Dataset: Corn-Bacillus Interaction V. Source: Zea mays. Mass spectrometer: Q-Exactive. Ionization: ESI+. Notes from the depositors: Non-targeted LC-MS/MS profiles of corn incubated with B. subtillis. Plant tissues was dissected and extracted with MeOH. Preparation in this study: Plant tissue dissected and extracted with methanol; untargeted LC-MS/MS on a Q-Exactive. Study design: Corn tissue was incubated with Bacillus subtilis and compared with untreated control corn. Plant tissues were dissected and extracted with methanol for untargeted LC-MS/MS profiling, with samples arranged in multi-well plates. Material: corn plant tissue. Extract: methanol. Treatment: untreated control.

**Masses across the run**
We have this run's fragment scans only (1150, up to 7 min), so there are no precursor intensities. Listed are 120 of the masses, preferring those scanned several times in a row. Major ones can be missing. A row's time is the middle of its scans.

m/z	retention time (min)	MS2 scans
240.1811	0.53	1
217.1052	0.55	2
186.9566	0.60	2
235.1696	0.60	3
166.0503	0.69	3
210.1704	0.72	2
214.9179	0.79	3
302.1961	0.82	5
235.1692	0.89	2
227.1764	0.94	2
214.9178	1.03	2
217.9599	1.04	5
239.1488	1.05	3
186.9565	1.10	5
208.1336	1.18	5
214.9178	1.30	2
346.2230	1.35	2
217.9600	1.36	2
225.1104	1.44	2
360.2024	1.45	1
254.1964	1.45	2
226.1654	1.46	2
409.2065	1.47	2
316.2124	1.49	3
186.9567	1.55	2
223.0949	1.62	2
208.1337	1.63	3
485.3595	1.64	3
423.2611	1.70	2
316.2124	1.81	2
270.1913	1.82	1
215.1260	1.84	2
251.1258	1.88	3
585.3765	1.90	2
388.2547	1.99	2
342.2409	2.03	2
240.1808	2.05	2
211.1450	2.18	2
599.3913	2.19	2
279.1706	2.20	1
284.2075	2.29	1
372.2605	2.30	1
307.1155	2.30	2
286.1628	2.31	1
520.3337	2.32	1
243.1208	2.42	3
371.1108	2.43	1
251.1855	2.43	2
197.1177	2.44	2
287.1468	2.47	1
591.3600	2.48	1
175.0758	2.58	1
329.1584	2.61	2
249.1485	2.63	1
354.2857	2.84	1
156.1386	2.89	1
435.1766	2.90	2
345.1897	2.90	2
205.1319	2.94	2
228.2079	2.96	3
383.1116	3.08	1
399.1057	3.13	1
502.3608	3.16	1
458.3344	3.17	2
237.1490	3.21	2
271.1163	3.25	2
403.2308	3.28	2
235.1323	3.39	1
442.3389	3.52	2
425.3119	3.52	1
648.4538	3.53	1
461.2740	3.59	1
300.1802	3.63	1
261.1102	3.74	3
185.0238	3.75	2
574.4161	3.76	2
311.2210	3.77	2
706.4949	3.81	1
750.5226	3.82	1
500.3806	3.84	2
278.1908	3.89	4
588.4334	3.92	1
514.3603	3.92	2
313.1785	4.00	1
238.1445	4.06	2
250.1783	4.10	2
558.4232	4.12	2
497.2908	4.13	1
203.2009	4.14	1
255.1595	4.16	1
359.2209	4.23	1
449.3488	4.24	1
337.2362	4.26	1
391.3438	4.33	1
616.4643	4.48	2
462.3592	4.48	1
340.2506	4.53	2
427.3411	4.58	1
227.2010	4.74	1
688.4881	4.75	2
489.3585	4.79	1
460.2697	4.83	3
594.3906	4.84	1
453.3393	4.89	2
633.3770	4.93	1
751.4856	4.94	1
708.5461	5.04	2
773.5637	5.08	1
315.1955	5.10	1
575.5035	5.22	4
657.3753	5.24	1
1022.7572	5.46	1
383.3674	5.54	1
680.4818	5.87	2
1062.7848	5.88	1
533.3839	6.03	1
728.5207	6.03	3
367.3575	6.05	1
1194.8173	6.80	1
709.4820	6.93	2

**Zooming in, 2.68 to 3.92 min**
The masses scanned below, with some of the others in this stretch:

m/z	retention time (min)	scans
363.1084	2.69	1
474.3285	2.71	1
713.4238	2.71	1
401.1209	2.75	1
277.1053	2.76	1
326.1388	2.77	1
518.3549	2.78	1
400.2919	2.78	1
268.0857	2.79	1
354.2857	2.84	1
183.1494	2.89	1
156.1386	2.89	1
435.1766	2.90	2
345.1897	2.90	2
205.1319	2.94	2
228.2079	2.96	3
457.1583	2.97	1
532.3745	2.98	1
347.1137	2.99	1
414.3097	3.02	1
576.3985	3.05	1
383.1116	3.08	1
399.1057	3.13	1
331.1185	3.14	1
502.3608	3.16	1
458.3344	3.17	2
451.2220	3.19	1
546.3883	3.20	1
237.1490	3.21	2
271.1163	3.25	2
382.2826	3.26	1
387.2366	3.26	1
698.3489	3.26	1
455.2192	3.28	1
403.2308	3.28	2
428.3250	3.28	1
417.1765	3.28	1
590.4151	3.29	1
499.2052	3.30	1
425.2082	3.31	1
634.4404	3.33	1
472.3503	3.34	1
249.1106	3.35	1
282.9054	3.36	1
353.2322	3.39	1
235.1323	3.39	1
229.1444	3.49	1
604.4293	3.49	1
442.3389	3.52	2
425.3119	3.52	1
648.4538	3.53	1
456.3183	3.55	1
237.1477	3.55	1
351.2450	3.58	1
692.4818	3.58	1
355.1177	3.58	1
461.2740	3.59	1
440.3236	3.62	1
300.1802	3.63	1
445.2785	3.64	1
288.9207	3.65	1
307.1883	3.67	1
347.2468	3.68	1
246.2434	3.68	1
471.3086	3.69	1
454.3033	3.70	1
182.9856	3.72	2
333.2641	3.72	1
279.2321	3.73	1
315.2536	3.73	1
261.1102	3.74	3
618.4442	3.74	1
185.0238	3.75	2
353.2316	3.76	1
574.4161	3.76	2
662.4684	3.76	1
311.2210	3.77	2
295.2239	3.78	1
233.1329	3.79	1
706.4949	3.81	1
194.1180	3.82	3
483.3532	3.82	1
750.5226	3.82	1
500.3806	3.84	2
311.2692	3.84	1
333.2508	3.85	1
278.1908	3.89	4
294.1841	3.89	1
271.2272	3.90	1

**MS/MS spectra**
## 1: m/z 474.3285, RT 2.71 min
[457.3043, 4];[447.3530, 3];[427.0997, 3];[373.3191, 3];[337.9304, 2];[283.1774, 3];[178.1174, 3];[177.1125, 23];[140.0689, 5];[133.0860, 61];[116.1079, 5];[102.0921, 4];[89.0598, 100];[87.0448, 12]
Ion C21H48NO10+, likely [M+NH4]+ of C21H44O10; structure open. Confidence 0.93.
Structure candidates for C21H44O10 [M+NH4]+, most likely first: CCCOCCOCCOCCOCCOCCOCCOCCOCCOCCO, p=0.10; CC(O)COC(C)COC(C)COCCOCCOCCOCCOCCOCCO (in silico), p=0.08; CC(CO)OCC(C)OCC(C)OCCOCCOCCOCCOCCOCCO (in silico), p=0.07; CC(C)OCCOCCOCCOCCOCCOCCOCCOCCOCCO, p=0.03; none of these, p=0.72
Peaks: 457.3043: C21H45O10+ (NH3 lost); 177.1125: C8H17O4+; 133.0860: C6H13O3+; 89.0598: C4H9O2+; 87.0448: C4H7O2+

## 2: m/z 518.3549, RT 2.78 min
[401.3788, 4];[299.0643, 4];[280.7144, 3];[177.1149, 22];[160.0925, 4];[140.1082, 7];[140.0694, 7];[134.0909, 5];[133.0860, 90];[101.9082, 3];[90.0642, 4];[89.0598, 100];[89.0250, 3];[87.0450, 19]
Ion formula C23H52NO11+; adduct and structure open. Confidence 0.99.
Peaks: 177.1149: C11H15NO+•; 133.0860: C6H13O3+; 89.0598: C4H9O2+; 87.0450: C4H7O2+

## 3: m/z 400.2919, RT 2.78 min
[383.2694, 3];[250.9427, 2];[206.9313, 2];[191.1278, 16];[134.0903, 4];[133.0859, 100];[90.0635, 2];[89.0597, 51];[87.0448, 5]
Ion C18H42NO8+, likely [M+NH4]+ of C18H38O8; structure open. Confidence 0.98. Class: Organooxygen compounds.
Structure candidates for C18H38O8 [M+NH4]+, most likely first: CC(O)COC(C)COC(C)COC(C)COCCOCCOCCO (in silico), p=0.07; CC(CO)OCC(C)OCC(C)OCC(C)OCCOCCOCCO (in silico), p=0.06; none of these, p=0.87
Peaks: 191.1278: C9H19O4+; 133.0859: C6H13O3+; 89.0597: C4H9O2+; 87.0448: C4H7O2+

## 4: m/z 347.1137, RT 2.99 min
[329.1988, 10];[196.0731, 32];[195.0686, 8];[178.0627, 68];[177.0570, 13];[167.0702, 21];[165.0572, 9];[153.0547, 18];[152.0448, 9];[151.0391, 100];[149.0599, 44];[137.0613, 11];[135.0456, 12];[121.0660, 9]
Ion C18H19O7+, likely [M+H]+ of C18H18O7; structure open. Confidence 0.93.
Structure candidates for C18H18O7 [M+H]+, most likely first: COc1cc(C(=O)C(CO)Oc2ccc(C=O)cc2OC)ccc1O (in silico), p=0.16; none of these, p=0.84
Peaks: 196.0731: C10H12O4+•; 178.0627: C10H10O3+•; 167.0702: C9H11O3+; 153.0547: C8H9O3+; 151.0391: C8H7O3+; 149.0599: C9H9O2+; 121.0660: C8H9O+

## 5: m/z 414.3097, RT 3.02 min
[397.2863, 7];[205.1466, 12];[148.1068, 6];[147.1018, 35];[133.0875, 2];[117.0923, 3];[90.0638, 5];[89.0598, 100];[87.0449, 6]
Ion C19H44NO8+, likely [M+NH4]+ of C19H40O8; structure open. Confidence 0.96.
Peaks: 205.1466: C13H19NO+•; 147.1018: C7H15O3+; 89.0598: C4H9O2+; 87.0449: C4H7O2+

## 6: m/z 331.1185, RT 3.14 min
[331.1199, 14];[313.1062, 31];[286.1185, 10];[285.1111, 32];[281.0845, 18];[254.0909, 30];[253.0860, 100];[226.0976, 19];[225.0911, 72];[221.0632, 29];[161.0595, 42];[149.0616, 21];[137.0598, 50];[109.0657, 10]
Ion C18H19O6+, likely [M+H]+ of C18H18O6; structure open. Confidence 0.97.
Structure candidates for C18H18O6 [M+H]+, most likely first: Ficusal, COc1cc(C2Oc3c(OC)cc(C=O)cc3C2CO)ccc1O, p=0.34; COc1cc(O)cc(C2Oc3c(OC)cc(C=O)cc3C2CO)c1, p=0.05; 3,4-bis(4-hydroxy-3-methoxyphenyl)oxolan-2-one, COc1cc(C2COC(=O)C2c2ccc(O)c(OC)c2)ccc1O, p=0.05; none of these, p=0.56
Peaks: 331.1199: C18H19O6+ precursor; 313.1062: C18H17O5+ (H2O lost); 285.1111: C17H17O4+ (CH2O2 lost); 253.0860: C16H13O3+ (C2H6O3 lost); 226.0976: C15H14O2+•; 225.0911: C15H13O2+; 161.0595: C10H9O2+; 137.0598: C8H9O2+; 109.0657: C7H9O+

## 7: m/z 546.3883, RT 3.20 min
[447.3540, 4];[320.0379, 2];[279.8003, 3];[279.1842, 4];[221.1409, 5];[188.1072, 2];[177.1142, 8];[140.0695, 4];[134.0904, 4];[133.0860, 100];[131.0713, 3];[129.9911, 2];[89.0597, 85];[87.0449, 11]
Ion C25H56NO11+, likely [M+NH4]+ of C25H52O11; structure open. Confidence 0.96. Class: Organooxygen compounds.
Structure candidates for C25H52O11 [M+NH4]+, most likely first: CC(CO)OCC(C)OCC(C)OCC(C)OCC(C)OCCOCCOCCOCCOCCO (in silico), p=0.11; CC(O)COC(C)COC(C)COC(C)COC(C)COCCOCCOCCOCCOCCO (in silico), p=0.05; none of these, p=0.84
Peaks: 133.0860: C6H13O3+; 89.0597: C4H9O2+; 87.0449: C4H7O2+

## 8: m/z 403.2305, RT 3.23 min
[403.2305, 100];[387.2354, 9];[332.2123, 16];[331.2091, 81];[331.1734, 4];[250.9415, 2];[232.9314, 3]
Ion C18H36NaO8+, likely [M+Na]+ of C18H36O8; structure open. Confidence 0.95.
Structure candidates for C18H36O8 [M+Na]+, most likely first: CCC(C)COCCOCCOCCOCCOCCOCCC(=O)O, p=0.24; CC(O)COC(C)COC(C)COC(C)COC(C)COCCC(=O)O, p=0.23; CCCCCOCCOCCOCCOCCOCCOCCC(=O)O, p=0.04; none of these, p=0.49
Peaks: 403.2305: C18H36NaO8+ precursor; 331.2091: C15H32NaO6+ (C3H4O2 lost)

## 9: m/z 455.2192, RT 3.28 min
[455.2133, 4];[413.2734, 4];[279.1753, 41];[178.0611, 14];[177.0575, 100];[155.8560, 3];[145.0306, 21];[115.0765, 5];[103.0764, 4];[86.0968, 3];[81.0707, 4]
Ion C25H31N2O6+, likely [M+H]+ of C25H30N2O6; structure open. Confidence 0.99. Class: Cinnamic acids and derivatives.
Structure candidates for C25H30N2O6 [M+H]+, most likely first: COc1cc(C=CC(=O)NCCCCCNC(=O)C=Cc2ccc(O)c(OC)c2)ccc1O (in silico), p=0.21; none of these, p=0.79
Peaks: 455.2133: C25H31N2O6+ precursor; 279.1753: C20H23O+; 177.0575: C13H7N+•; 115.0765: C6H11O2+

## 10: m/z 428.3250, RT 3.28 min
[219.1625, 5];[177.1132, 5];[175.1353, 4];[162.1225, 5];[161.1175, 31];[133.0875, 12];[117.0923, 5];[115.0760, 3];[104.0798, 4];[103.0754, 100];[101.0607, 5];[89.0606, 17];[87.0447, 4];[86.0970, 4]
Ion C20H46NO8+, likely [M+NH4]+ of C20H42O8; structure open. Confidence 0.95. Class: Glycerolipids.
Peaks: 177.1132: C8H17O4+; 161.1175: C8H17O3+; 117.0923: C6H13O2+; 103.0754: C5H11O2+; 101.0607: C5H9O2+; 89.0606: C4H9O2+

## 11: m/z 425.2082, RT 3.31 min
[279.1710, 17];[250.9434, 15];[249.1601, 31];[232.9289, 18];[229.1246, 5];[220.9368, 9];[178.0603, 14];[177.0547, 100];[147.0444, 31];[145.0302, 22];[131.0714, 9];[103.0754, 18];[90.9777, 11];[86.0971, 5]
Ion C24H29N2O5+, likely [M+H]+ of C24H28N2O5; structure open. Confidence 0.95.
Structure candidates for C24H28N2O5 [M+H]+, most likely first: COc1cc(C=CC(=O)NCCCCCNC(=O)C=Cc2ccc(O)cc2)ccc1O (in silico), p=0.22; none of these, p=0.78
Peaks: 279.1710: C15H23N2O3+; 249.1601: C14H21N2O2+; 177.0547: C10H9O3+; 147.0444: C9H7O2+; 131.0714: C6H11O3+; 103.0754: C5H11O2+; 86.0971: C5H12N+

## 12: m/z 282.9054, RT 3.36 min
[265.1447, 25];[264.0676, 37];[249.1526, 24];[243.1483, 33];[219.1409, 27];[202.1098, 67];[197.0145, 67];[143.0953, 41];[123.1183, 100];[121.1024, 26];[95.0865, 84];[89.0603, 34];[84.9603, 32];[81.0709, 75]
Low-mass fragments fit 81.0709 C6H9+.

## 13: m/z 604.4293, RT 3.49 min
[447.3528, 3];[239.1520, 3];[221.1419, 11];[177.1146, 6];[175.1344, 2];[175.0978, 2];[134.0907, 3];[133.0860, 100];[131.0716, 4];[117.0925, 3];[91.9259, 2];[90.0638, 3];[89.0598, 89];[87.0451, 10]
Ion C28H62NO12+, likely [M+NH4]+ of C28H58O12; structure open. Confidence 0.91.
Structure candidates for C28H58O12 [M+NH4]+, most likely first: CC(CO)OCC(C)OCC(C)OCC(C)OCC(C)OCC(C)OCCOCCOCCOCCOCCO (in silico), p=0.09; CC(O)COC(C)COC(C)COC(C)COC(C)COC(C)COCCOCCOCCOCCOCCO (in silico), p=0.04; none of these, p=0.87
Peaks: 221.1419: C13H19NO2+•; 133.0860: C6H13O3+; 89.0598: C4H9O2+; 87.0451: C4H7O2+

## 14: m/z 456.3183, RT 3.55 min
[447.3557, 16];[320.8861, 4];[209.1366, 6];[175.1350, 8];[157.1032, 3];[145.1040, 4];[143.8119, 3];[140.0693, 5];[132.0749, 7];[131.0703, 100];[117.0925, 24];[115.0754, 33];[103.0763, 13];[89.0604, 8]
Ion C21H46NO9+, likely [M+NH4]+ of C21H42O9; structure open. Confidence 0.95. Class: Organooxygen compounds.
Structure candidates for C21H42O9 [M+NH4]+, most likely first: CC(O)COC(C)COC(C)COC(C)COC(C)COC(C)COC(C)C(=O)O (in silico), p=0.19; CC(O)COC(C)COC(C)COC(C)COC(C)COC(C)COCCC(=O)O, p=0.08; none of these, p=0.73
Peaks: 131.0703: C6H11O3+; 115.0754: C6H11O2+; 103.0763: C5H11O2+; 89.0604: C4H9O2+

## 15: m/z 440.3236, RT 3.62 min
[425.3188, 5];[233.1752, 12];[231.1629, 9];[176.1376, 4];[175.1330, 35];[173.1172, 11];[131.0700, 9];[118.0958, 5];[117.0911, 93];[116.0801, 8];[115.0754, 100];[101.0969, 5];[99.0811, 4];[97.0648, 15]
Ion C21H46NO8+, likely [M+NH4]+ of C21H42O8; structure open. Confidence 0.96. Class: Organooxygen compounds.
Structure candidates for C21H42O8 [M+NH4]+, most likely first: CC(O)COC(C)COC(C)COC(C)COC(C)COC(C)COCC1CO1 (in silico), p=0.13; none of these, p=0.87
Peaks: 233.1752: C12H25O4+; 175.1330: C9H19O3+; 173.1172: C9H17O3+; 131.0700: C6H11O3+; 117.0911: C6H13O2+; 115.0754: C6H11O2+; 101.0969: C6H13O+; 99.0811: C6H11O+; 97.0648: C6H9O+

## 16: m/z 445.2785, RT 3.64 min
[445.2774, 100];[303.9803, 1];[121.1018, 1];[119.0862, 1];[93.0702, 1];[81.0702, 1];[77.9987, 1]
Elutes with scan 15, and together they fit one molecule, C21H42O8, as [M+NH4]+ there and [M+Na]+ here. The ion is then C21H42NaO8+.
Peaks: 445.2774: C21H42NaO8+ precursor; 121.1018: C9H13+; 119.0862: C9H11+; 93.0702: C7H9+; 81.0702: C6H9+

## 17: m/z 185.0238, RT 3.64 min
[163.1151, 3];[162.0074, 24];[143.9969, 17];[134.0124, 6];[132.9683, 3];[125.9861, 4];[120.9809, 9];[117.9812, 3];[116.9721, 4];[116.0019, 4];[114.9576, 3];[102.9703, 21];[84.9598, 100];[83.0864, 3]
Reads as calcium adduct ion (CaC5H9N2O3+). Confidence 0.93.

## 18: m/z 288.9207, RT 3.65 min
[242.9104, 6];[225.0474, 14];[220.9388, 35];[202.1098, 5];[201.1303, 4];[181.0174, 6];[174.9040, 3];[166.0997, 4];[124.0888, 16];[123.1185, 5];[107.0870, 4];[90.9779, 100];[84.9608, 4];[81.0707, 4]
Likely inorganic or metal-containing ion. Confidence 0.80.

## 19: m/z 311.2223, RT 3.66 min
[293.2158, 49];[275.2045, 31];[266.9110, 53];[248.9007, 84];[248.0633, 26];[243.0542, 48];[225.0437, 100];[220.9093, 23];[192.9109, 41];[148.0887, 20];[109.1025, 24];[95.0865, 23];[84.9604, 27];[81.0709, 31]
Ion formula C18H31O4+; adduct and structure open. This scan alone may not settle the call. Much of the strong signal is not assigned to this ion.

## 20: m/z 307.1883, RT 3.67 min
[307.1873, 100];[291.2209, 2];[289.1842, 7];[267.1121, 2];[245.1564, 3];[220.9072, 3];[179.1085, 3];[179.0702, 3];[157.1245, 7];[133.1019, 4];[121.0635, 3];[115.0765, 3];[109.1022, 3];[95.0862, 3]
Low-mass fragments fit 115.0765 C6H11O2+, 109.1022 C8H13+, 95.0862 C7H11+.

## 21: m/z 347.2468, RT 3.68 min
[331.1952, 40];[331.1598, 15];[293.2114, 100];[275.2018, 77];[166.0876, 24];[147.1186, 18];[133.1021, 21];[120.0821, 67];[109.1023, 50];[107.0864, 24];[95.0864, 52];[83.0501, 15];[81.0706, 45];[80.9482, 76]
Low-mass fragments fit 133.1021 C10H13+, 120.0821 C8H10N+, 109.1023 C8H13+, 107.0864 C8H11+, 95.0864 C7H11+, 83.0501 C5H7O+, 81.0706 C6H9+. Commonly read as 120.0821 (phenylalanine immonium), though other structures fit.

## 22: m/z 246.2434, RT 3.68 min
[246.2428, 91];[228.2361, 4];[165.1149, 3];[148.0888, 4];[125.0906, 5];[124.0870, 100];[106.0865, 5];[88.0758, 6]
Ion formula C14H32NO2+; adduct and structure open.

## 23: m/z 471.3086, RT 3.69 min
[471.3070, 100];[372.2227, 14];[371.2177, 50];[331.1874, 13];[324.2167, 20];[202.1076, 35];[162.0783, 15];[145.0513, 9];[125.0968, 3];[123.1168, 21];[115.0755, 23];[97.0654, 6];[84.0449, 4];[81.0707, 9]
Best ion formula, uncertain: C24H43N2O7+. Confidence 0.78.
Peaks: 471.3070: C24H43N2O7+ precursor; 371.2177: C18H31N2O6+; 331.1874: C15H27N2O6+; 324.2167: C18H30NO4+; 202.1076: C9H16NO4+; 162.0783: C9H10N2O+•; 145.0513: C9H7NO+•; 125.0968: C8H13O+; 123.1168: C9H15+; 115.0755: C6H11O2+; 97.0654: C6H9O+; 84.0449: C4H6NO+; 81.0707: C6H9+

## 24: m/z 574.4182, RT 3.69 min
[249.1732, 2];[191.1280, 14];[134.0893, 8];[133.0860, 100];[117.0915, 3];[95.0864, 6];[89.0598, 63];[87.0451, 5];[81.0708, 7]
Ion C27H60NO11+, likely [M+NH4]+ of C27H56O11; structure open. Confidence 0.89.
Structure candidates for C27H56O11 [M+NH4]+, most likely first: CC(CO)OCC(C)OCC(C)OCC(C)OCC(C)OCC(C)OCC(C)OCCOCCOCCO (in silico), p=0.14; none of these, p=0.86
Peaks: 191.1280: C9H19O4+; 133.0860: C6H13O3+; 95.0864: C7H11+; 89.0598: C4H9O2+; 87.0451: C4H7O2+; 81.0708: C6H9+

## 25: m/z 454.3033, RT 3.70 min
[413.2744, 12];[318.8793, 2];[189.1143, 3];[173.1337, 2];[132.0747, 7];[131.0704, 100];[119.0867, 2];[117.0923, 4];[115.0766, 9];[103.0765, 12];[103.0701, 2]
Best ion formula, uncertain: C21H44NO9+. Confidence 0.66.
Peaks: 413.2744: C19H41O9+ (C2H3N lost); 131.0704: C6H11O3+; 115.0766: C6H11O2+; 103.0765: C5H11O2+

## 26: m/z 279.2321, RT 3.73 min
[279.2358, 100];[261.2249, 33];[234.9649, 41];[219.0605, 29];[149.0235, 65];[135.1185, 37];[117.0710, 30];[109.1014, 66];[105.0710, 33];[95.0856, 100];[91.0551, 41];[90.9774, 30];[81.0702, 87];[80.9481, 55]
Ranked ion formulas (unconfirmed): C18H31O2+, score 0.88. Assuming C18H31O2+: fragments: 117.0710 C9H9+, 109.1014 C8H13+, 105.0710 C8H9+, 95.0856 C7H11+, 91.0551 C7H7+, 81.0702 C6H9+.

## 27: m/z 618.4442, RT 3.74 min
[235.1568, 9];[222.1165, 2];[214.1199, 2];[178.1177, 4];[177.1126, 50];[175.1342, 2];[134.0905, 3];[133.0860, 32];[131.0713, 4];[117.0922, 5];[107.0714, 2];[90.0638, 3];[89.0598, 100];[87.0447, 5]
Ion C29H64NO12+, likely [M+NH4]+ of C29H60O12; structure open. Confidence 0.89. Class: Organooxygen compounds.
Structure candidates for C29H60O12 [M+NH4]+, most likely first: CC(CO)OCC(C)OCC(C)OCC(C)OCC(C)OCC(C)OCC(C)OCCOCCOCCOCCO (in silico), p=0.10; none of these, p=0.90
Peaks: 177.1126: C8H17O4+; 133.0860: C6H13O3+; 117.0922: C6H13O2+; 89.0598: C4H9O2+; 87.0447: C4H7O2+

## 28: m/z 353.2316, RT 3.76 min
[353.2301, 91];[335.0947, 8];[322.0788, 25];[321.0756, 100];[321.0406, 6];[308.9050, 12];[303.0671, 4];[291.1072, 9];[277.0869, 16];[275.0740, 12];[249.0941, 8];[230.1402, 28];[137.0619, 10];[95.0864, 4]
Best ion formula, uncertain: C20H33O5+. This scan alone may not settle the call. Much of the strong signal is not assigned to this ion.

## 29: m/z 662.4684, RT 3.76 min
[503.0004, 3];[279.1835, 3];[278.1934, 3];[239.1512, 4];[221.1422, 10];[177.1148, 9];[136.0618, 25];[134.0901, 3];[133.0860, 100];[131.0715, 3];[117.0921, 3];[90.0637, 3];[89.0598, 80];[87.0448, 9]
Ion C31H68NO13+, likely [M+NH4]+ of C31H64O13; structure open. Confidence 0.74.
Structure candidates for C31H64O13 [M+NH4]+, most likely first: CCCCCCCOCCOCCOCCOCCOCCOCCOCCOCCOCCOCCOCCOCCO, p=0.19; CC(CO)OCC(C)OCC(C)OCC(C)OCC(C)OCC(C)OCC(C)OCCOCCOCCOCCOCCO (in silico), p=0.07; none of these, p=0.74
Peaks: 221.1422: C13H19NO2+•; 133.0860: C6H13O3+; 89.0598: C4H9O2+; 87.0448: C4H7O2+

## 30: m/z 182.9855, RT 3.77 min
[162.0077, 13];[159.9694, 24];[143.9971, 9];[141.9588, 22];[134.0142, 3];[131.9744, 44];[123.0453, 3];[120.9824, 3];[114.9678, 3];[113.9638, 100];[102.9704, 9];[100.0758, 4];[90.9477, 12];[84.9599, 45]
Likely inorganic or metal-containing ion. Confidence 0.80.

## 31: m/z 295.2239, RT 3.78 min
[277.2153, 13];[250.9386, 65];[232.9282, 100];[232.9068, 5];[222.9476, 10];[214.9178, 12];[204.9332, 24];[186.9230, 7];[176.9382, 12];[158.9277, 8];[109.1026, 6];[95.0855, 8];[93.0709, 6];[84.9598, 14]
Low-mass fragments fit 95.0855 C7H11+, 93.0709 C7H9+.

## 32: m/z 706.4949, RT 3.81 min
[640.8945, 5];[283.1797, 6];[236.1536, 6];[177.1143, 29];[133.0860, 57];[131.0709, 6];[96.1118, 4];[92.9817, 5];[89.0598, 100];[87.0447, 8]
Best ion formula, uncertain: C33H72NO14+. Confidence 0.77.
Peaks: 177.1143: C11H15NO+•; 133.0860: C6H13O3+; 131.0709: C6H11O3+; 89.0598: C4H9O2+; 87.0447: C4H7O2+

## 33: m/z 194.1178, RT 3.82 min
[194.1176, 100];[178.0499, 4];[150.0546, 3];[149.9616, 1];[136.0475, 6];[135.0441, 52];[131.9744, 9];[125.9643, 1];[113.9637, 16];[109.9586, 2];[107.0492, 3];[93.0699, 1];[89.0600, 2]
Best ion formula, uncertain: C11H16NO2+. Confidence 0.79.
Peaks: 194.1176: C11H16NO2+ precursor; 150.0546: C8H8NO2+ (C3H8 lost); 135.0441: C8H7O2+ (C3H9N lost); 107.0492: C7H7O+ (C4H9NO lost)

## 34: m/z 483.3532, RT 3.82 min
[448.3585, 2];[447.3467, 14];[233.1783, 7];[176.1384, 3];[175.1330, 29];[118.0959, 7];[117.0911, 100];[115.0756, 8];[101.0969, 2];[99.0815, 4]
[M+H]+ of C24H50O9; best candidate, uncertain: PPG (8), CC(O)COC(C)COC(C)COC(C)COC(C)COC(C)COC(C)COC(C)CO. Confidence 0.62. Class: Organooxygen compounds.
Structure candidates for C24H50O9 [M+H]+, most likely first: PPG (8), CC(O)COC(C)COC(C)COC(C)COC(C)COC(C)COC(C)COC(C)CO, p=0.62; CC(O)COC(C)COC(C)COC(C)COCC(C)OCC(C)OCC(C)OCC(C)O, p=0.06; OCCCOCCCOCCCOCCCOCCCOCCCOCCCOCCCO, p=0.06; none of these, p=0.26
Peaks: 175.1330: C9H19O3+; 117.0911: C6H13O2+; 115.0756: C6H11O2+; 99.0815: C6H11O+

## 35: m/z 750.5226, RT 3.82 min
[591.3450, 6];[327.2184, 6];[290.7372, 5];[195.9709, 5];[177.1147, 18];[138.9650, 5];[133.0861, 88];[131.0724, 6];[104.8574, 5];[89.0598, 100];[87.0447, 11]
Low-mass fragments fit 89.0598 C4H9O2+, 87.0447 C4H7O2+. Commonly read as 89.0598 (polyethylene glycol unit), though other structures fit.

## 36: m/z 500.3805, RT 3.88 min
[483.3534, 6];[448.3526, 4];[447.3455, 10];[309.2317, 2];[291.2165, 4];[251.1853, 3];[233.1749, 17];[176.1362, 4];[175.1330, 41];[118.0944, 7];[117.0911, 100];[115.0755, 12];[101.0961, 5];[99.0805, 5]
Elutes with scan 34, and together they fit one molecule, C24H50O9, as [M+H]+ there and [M+NH4]+ here. Likely PPG (8), CC(O)COC(C)COC(C)COC(C)COC(C)COC(C)COC(C)COC(C)CO (C24H50O9, [M+NH4]+). Confidence 0.77. Class: Organooxygen compounds.
Structure candidates for C24H50O9 [M+NH4]+, most likely first: PPG (8), CC(O)COC(C)COC(C)COC(C)COC(C)COC(C)COC(C)COC(C)CO, p=0.77; OCCCOCCCOCCCOCCCOCCCOCCCOCCCOCCCO, p=0.05; CC(O)COC(C)COC(C)COC(C)COCC(C)OCC(C)OCC(C)OCC(C)O, p=0.04; none of these, p=0.14
Peaks: 483.3534: C24H51O9+ (NH3 lost); 233.1749: C12H25O4+; 175.1330: C9H19O3+; 117.0911: C6H13O2+; 115.0755: C6H11O2+; 101.0961: C6H13O+; 99.0805: C6H11O+

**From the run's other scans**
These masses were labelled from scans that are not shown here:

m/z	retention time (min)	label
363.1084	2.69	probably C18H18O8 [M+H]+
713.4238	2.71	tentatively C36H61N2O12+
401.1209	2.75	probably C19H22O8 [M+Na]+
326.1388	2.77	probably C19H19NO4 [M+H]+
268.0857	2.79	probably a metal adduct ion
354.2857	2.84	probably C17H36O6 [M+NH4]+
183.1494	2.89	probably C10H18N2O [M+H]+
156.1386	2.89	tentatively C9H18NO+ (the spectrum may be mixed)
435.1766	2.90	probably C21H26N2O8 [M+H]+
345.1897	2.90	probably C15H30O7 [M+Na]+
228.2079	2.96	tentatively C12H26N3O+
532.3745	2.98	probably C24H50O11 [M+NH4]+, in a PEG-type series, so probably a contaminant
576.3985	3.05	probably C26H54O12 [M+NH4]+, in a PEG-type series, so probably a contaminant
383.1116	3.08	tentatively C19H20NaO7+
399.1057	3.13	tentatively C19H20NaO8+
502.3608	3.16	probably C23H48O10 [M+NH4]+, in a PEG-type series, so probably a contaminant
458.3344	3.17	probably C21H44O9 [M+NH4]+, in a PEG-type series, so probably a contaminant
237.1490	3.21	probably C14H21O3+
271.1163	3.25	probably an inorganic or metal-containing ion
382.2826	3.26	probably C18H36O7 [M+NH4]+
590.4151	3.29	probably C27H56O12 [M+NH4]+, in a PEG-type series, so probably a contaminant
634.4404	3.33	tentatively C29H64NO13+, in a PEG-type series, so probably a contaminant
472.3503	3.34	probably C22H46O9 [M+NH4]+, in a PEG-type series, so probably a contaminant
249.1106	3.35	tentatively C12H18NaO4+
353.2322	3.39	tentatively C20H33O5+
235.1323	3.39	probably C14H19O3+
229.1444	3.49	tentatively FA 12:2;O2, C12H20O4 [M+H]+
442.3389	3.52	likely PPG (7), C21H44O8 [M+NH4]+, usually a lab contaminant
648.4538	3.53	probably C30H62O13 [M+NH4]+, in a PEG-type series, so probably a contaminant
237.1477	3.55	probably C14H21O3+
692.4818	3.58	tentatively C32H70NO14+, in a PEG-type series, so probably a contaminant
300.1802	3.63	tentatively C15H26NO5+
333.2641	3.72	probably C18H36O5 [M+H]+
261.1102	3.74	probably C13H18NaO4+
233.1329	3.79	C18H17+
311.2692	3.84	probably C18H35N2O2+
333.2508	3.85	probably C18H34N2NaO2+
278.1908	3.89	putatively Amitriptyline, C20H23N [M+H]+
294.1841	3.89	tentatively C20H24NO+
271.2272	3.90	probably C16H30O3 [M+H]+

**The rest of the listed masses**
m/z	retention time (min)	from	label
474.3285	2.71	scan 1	probably C21H44O10 [M+NH4]+
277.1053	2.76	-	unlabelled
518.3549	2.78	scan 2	C23H52NO11+
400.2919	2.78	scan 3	probably C18H38O8 [M+NH4]+, in a PEG-type series, so probably a contaminant
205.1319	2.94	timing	probably [M+Na]+ of the molecule that gives 183.1494 (C10H18N2O)
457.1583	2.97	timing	probably [M+Na]+ of the molecule that gives 435.1766 (C21H26N2O8)
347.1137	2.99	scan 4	probably C18H18O7 [M+H]+
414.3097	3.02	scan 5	probably C19H40O8 [M+NH4]+, in a PEG-type series, so probably a contaminant
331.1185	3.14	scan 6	probably C18H18O6 [M+H]+
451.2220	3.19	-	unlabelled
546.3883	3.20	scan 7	probably C25H52O11 [M+NH4]+, in a PEG-type series, so probably a contaminant
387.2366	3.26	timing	probably [M+Na]+ of the molecule that gives 382.2826 (C18H36O7)
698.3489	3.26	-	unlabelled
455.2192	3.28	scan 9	probably C25H30N2O6 [M+H]+
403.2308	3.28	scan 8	probably C18H36O8 [M+Na]+
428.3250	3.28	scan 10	probably C20H42O8 [M+NH4]+, in a PEG-type series, so probably a contaminant
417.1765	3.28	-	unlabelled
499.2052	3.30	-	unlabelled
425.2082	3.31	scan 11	probably C24H28N2O5 [M+H]+
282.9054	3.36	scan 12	unlabelled
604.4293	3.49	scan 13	probably C28H58O12 [M+NH4]+, in a PEG-type series, so probably a contaminant
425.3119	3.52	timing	probably [M+H]+ of the molecule that gives 442.3389 (likely PPG (7)), usually a lab contaminant
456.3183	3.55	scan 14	probably C21H42O9 [M+NH4]+
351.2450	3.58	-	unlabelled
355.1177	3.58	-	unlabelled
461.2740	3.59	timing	probably [M+Na]+ of the molecule that gives 456.3183 (C21H42O9)
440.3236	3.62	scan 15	probably C21H42O8 [M+NH4]+
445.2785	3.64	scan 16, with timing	probably [M+Na]+ of the molecule that gives 440.3236 (C21H42O8)
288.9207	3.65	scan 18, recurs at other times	probably an inorganic or metal-containing ion (perhaps background, or a peak's tail)
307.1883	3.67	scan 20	unlabelled
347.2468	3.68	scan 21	unlabelled
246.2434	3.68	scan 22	probably C14H32NO2+
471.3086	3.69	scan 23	tentatively C24H43N2O7+
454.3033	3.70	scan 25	tentatively C21H44NO9+
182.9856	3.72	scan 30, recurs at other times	probably an inorganic or metal-containing ion (perhaps background, or a peak's tail)
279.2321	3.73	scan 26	unlabelled
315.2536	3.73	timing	probably [M+H-H2O]+ of the molecule that gives 333.2641 (C18H36O5)
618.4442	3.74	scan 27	probably C29H60O12 [M+NH4]+, in a PEG-type series, so probably a contaminant
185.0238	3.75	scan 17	probably a calcium adduct ion
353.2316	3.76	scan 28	tentatively C20H33O5+ (the spectrum may be mixed)
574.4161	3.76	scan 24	probably C27H56O11 [M+NH4]+, in a PEG-type series, so probably a contaminant
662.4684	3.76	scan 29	probably C31H64O13 [M+NH4]+, in a PEG-type series, so probably a contaminant
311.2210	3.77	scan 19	probably C18H31O4+ (the spectrum may be mixed)
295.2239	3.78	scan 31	unlabelled
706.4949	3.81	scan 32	tentatively C33H72NO14+, in a PEG-type series, so probably a contaminant
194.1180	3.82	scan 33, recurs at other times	tentatively C11H16NO2+ (perhaps background, or a peak's tail)
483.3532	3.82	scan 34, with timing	probably [M+H]+ of the molecule that gives 500.3806 (likely PPG (8)), usually a lab contaminant
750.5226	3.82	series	probably a PEG-type polymer or detergent, one of a series with steps of C2H4O
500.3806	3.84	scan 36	likely PPG (8), C24H50O9 [M+NH4]+, usually a lab contaminant

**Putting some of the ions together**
- At 2.89 min, 2 masses probably come from one molecule, C10H18N2O: 183.1494 [M+H]+ and 205.1319 [M+Na]+.
- At 2.90 min, 2 masses probably come from one molecule, C21H26N2O8: 435.1766 [M+H]+ and 457.1583 [M+Na]+.
- At 3.26 min, 2 masses probably come from one molecule, C18H36O7: 382.2826 [M+NH4]+ and 387.2366 [M+Na]+.
- At 3.52 min, 2 masses probably come from one molecule, likely PPG (7) (C21H44O8), usually a lab contaminant: 442.3389 [M+NH4]+ and 425.3119 [M+H]+.
- At 3.55 min, 2 masses probably come from one molecule, C21H42O9: 456.3183 [M+NH4]+ and 461.2740 [M+Na]+.
- At 3.62 min, 2 masses probably come from one molecule, C21H42O8: 440.3236 [M+NH4]+ and 445.2785 [M+Na]+.
- At 3.72 min, 2 masses probably come from one molecule, C18H36O5: 333.2641 [M+H]+ and 315.2536 [M+H-H2O]+.
- At 3.84 min, 2 masses probably come from one molecule, likely PPG (8) (C24H50O9), usually a lab contaminant: 500.3806 [M+NH4]+ and 483.3532 [M+H]+.